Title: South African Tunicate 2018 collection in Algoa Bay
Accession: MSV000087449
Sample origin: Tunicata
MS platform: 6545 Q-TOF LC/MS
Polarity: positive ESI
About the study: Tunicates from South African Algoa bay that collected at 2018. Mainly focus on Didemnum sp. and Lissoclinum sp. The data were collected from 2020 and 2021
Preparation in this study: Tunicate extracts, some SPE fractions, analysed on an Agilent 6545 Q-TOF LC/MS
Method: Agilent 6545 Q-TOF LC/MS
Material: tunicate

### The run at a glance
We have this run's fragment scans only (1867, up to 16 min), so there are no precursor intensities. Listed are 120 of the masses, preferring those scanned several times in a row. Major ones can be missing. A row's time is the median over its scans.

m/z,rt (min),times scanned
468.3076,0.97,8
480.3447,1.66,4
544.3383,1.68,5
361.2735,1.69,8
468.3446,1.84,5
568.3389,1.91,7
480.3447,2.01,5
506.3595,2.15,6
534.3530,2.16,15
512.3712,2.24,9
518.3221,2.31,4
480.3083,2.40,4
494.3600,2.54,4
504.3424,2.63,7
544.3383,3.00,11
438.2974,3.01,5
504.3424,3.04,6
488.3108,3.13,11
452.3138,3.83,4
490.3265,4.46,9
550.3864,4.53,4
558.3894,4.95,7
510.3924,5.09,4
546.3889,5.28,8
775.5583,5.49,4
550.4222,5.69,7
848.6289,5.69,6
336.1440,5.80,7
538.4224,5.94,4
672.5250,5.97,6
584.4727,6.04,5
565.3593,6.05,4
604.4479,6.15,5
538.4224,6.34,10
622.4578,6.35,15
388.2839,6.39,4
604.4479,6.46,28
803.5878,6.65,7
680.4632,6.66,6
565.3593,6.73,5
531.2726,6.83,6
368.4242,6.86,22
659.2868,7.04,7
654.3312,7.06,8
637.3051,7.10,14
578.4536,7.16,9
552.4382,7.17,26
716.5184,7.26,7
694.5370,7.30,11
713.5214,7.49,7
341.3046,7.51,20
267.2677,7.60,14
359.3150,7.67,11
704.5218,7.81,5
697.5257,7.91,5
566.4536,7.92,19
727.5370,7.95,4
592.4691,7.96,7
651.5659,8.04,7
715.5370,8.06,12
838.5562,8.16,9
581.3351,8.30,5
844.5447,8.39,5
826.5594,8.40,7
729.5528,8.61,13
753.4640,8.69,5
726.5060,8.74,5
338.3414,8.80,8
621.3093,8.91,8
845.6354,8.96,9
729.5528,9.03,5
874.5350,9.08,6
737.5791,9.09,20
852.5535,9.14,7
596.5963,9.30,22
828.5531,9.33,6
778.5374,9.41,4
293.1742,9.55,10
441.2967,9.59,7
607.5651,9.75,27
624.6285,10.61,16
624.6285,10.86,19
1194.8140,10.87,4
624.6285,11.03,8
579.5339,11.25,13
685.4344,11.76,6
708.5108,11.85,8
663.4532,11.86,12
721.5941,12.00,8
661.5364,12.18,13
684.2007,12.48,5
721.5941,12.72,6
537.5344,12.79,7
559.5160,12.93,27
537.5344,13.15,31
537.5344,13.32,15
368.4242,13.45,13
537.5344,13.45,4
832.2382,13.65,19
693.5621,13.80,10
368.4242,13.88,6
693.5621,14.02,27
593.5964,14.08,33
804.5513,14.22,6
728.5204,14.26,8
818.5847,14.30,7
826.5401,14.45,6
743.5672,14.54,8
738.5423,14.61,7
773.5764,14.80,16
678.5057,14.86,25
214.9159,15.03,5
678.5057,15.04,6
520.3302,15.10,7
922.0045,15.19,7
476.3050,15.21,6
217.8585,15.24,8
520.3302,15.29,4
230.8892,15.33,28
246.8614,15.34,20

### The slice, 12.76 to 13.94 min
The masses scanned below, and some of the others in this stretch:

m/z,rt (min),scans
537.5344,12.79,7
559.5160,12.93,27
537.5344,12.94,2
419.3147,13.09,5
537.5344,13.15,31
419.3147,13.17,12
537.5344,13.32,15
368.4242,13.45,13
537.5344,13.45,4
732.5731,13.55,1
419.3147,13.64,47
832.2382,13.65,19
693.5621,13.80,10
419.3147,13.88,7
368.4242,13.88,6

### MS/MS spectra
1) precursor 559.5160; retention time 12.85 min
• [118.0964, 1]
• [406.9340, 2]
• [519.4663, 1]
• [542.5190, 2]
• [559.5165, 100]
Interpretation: Best ion formula, uncertain: C34H68N2NaO2+. Another ion of the same compound would help confirm this.

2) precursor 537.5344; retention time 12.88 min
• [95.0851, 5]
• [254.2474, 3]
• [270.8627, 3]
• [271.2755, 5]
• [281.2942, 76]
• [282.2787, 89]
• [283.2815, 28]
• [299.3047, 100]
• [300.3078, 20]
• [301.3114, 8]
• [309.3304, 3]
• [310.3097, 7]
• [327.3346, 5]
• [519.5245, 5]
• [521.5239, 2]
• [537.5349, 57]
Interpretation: [M+H]+ of C34H68N2O2; a weak lead is N-[2-(hexadecanoylamino)ethyl]hexadecanamide, CCCCCCCCCCCCCCCC(=O)NCCNC(=O)CCCCCCCCCCCCCCC or something close to it. (p = 0.66). Likely class: Fatty Acyls.
Peak assignments: 537.5349: C34H69N2O2+ (precursor) | 519.5245: C34H67N2O+ loss of H2O | 327.3346: C20H43N2O+ | 310.3097: C20H40NO+ | 299.3047: C18H39N2O+ | 282.2787: C18H36NO+ | 281.2942: C18H37N2+ | 95.0851: C7H11+

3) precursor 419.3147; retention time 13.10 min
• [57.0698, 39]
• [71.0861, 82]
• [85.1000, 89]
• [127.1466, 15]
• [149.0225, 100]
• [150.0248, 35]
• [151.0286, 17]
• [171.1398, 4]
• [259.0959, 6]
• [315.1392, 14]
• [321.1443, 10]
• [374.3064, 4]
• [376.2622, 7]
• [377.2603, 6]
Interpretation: Ion formula C26H43O4+; adduct and structure open. This scan alone may not settle the call. (p = 0.98).
Possible structures for C26H42O4 [M+H]+ (probability): Octyl decyl phthalate, CCCCCCCCCCOC(=O)c1ccccc1C(=O)OCCCCCCCC (0.16) | Diisononyl phthalate, CC(C)CCCCCCOC(=O)c1ccccc1C(=O)OCCCCCCC(C)C (0.13) | Dinonyl phthalate, CCCCCCCCCOC(=O)c1ccccc1C(=O)OCCCCCCCCC (0.10) | 1-O-heptyl 2-O-undecyl benzene-1,2-dicarboxylate, CCCCCCCCCCCOC(=O)c1ccccc1C(=O)OCCCCCCC (0.06) | 2-O-dodecyl 1-O-hexyl benzene-1,2-dicarboxylate, CCCCCCCCCCCCOC(=O)c1ccccc1C(=O)OCCCCCC (0.06) | none of these (0.49)
Peak assignments: 149.0225: C8H5O3+ | 71.0861: C5H11+ | 57.0698: C4H9+

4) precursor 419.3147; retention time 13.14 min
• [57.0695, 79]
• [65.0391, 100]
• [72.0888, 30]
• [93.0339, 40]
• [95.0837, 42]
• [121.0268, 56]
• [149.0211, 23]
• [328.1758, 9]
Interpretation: Putatively Diisononyl phthalate (C26H42O4, [M+H]+): C(=O)(OCCCCCCC(C)C)c1ccccc1C(=O)OCCCCCCC(C)C A positional isomer or stereoisomer could give the same spectrum.
Peak assignments: 93.0339: C6H5O+ | 65.0391: C5H5+ | 57.0695: C4H9+

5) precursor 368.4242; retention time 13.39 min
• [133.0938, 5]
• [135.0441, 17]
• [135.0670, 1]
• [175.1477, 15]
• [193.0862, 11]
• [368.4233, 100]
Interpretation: Best ion formula, uncertain: C25H54N+.

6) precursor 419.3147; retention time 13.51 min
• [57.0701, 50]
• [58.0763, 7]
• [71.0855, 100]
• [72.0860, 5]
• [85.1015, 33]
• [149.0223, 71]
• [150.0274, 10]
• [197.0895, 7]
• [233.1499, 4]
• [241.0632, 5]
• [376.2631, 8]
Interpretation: Formula candidates: C26H43O4+, score 0.79. If right, neutral C26H42O4, [M+H]+. Under C26H43O4+: assigned ions: 149.0223 C8H5O3+, 85.1015 C6H13+, 71.0855 C5H11+, 57.0701 C4H9+. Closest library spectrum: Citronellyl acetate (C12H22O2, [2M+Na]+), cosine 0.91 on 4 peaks; too weak to name it.

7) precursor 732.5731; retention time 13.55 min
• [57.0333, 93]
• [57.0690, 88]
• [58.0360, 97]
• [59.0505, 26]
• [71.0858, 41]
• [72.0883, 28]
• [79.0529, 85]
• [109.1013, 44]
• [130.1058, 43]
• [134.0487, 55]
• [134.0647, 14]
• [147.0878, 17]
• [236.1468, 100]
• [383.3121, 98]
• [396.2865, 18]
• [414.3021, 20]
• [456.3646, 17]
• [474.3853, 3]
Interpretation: By mass alone: 109.1013 C8H13+, 71.0858 C5H11+, 57.0690 C4H9+, 57.0333 C3H5O+. No formula scored well. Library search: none.

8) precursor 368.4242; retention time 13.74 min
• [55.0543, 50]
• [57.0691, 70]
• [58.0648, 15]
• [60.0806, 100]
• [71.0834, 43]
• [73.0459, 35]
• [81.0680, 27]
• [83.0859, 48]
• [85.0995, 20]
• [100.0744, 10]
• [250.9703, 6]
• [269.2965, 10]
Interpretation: [M]+ of C25H54N; a weak lead is docosyl(trimethyl)azanium, CCCCCCCCCCCCCCCCCCCCCC[N+](C)(C)C or something close to it. (p = 0.52). Likely class: Organonitrogen compounds.
Possible structures for C25H54N [M]+ (probability): docosyl(trimethyl)azanium, CCCCCCCCCCCCCCCCCCCCCC[N+](C)(C)C (0.38) | none of these (0.62)
Peak assignments: 83.0859: C6H11+ | 60.0806: C3H10N+ | 58.0648: C3H8N+ | 57.0691: C4H9+ | 55.0543: C4H7+

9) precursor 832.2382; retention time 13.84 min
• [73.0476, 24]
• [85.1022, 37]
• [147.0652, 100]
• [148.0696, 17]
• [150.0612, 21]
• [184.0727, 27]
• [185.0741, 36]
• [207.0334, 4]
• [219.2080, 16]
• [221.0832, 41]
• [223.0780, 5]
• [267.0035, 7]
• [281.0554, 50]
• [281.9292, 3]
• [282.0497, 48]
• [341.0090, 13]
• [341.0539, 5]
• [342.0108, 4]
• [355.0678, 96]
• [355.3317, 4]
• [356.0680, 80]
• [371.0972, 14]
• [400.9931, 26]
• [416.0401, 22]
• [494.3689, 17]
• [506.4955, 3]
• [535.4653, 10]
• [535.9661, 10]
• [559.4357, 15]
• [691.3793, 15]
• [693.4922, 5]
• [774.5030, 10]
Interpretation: Likely siloxane background ion. This scan alone may not settle the call. (p = 0.93)

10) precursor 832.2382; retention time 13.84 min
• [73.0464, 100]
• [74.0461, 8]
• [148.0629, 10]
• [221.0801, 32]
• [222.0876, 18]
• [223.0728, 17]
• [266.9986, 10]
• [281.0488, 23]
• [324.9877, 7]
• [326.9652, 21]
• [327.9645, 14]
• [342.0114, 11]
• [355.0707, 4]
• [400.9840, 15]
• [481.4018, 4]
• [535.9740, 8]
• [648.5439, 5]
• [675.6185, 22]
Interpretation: Likely siloxane background ion. (p = 0.95)

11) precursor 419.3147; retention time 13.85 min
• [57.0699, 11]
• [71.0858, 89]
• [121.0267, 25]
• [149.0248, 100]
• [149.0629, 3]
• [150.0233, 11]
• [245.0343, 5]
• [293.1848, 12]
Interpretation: Ion formula C26H43O4+; adduct and structure open. This scan alone may not settle the call.

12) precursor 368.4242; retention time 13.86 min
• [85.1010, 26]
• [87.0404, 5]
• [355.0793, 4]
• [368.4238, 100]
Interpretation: Best ion formula, uncertain: C25H54N+. (p = 0.83). Likely class: Organonitrogen compounds.
Peak assignments: 368.4238: C25H54N+ (precursor) | 85.1010: C6H13+

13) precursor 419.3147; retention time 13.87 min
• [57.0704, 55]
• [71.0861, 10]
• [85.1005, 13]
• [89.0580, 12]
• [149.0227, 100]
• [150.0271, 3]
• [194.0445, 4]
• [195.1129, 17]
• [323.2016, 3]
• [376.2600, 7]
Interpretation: Formula candidates: C26H43O4+, score 0.67. Under C26H43O4+: assigned product ions: 149.0227 C8H5O3+, 85.1005 C6H13+, 71.0861 C5H11+, 57.0704 C4H9+. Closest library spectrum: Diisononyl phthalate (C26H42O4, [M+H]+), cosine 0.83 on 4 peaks; too weak to name it.

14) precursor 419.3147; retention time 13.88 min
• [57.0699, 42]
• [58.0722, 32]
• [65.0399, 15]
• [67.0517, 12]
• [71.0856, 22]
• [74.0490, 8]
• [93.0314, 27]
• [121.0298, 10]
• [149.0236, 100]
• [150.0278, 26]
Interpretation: Likely formula C26H42O4 ([M+H]+, ion C26H43O4+). (p = 0.93). Likely class: Benzene and substituted derivatives. This scan alone may not settle the call.
Peak assignments: 149.0236: C8H5O3+ | 71.0856: C5H11+ | 57.0699: C4H9+

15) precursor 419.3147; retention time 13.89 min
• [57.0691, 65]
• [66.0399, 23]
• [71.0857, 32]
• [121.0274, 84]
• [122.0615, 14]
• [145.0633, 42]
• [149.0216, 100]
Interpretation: Ion formula C26H43O4+; adduct and structure open. This scan alone may not settle the call. (p = 0.98).
Possible structures for C26H42O4 [M+H]+ (probability): Diisononyl phthalate, CC(C)CCCCCCOC(=O)c1ccccc1C(=O)OCCCCCCC(C)C (0.12) | Octyl decyl phthalate, CCCCCCCCCCOC(=O)c1ccccc1C(=O)OCCCCCCCC (0.04) | Dinonyl phthalate, CCCCCCCCCOC(=O)c1ccccc1C(=O)OCCCCCCCCC (0.04) | none of these (0.80)
Peak assignments: 121.0274: C7H5O2+ | 71.0857: C5H11+ | 57.0691: C4H9+

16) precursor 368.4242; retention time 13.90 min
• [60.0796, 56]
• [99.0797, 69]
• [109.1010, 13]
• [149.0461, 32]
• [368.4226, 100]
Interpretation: Best ion formula, uncertain: C25H54N+. This scan alone may not settle the call.

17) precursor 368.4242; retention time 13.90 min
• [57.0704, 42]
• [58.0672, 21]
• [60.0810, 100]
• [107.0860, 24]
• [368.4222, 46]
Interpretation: Best ion formula, uncertain: C25H54N+. (p = 0.85). Likely class: Organonitrogen compounds.
Peak assignments: 368.4222: C25H54N+ (precursor) | 60.0810: C3H10N+ | 57.0704: C4H9+

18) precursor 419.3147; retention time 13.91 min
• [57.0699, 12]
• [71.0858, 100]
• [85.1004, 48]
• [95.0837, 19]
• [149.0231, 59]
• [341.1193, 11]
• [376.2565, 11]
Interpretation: Formula candidates: C26H43O4+, score 0.78. Under C26H43O4+: assigned ions: 149.0231 C8H5O3+, 85.1004 C6H13+, 71.0858 C5H11+, 57.0699 C4H9+. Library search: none.

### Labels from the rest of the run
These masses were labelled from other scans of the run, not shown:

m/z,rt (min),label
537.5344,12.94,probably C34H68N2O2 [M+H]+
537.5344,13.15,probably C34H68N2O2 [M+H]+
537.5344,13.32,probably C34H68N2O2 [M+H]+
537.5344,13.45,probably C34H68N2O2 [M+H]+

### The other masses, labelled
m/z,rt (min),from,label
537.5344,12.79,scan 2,"tentatively N-[2-(hexadecanoylamino)ethyl]hexadecanamide or an isomer, C34H68N2O2 [M+H]+, usually a lab contaminant"
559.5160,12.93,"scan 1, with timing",probably [M+Na]+ of the molecule that gives 537.5344 (C34H68N2O2)
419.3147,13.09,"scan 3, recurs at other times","probably C26H43O4+ (perhaps background, or a peak's tail)"
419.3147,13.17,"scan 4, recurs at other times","putatively Diisononyl phthalate or an isomer, C26H42O4 [M+H]+, usually a lab contaminant (perhaps background, or a peak's tail)"
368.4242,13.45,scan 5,tentatively C25H54N+
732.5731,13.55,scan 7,unknown
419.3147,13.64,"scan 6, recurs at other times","unknown (perhaps background, or a peak's tail)"
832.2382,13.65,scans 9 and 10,probably a siloxane background ion
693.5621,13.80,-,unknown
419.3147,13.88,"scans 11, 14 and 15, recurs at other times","probably C26H42O4 [M+H]+ (perhaps background, or a peak's tail)"
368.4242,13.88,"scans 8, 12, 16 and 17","tentatively docosyl(trimethyl)azanium or an isomer, C25H54N [M]+, usually a lab contaminant"

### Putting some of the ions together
- At 12.94 min, 2 masses probably come from one molecule, C34H68N2O2: 537.5344 [M+H]+ and 559.5160 [M+Na]+.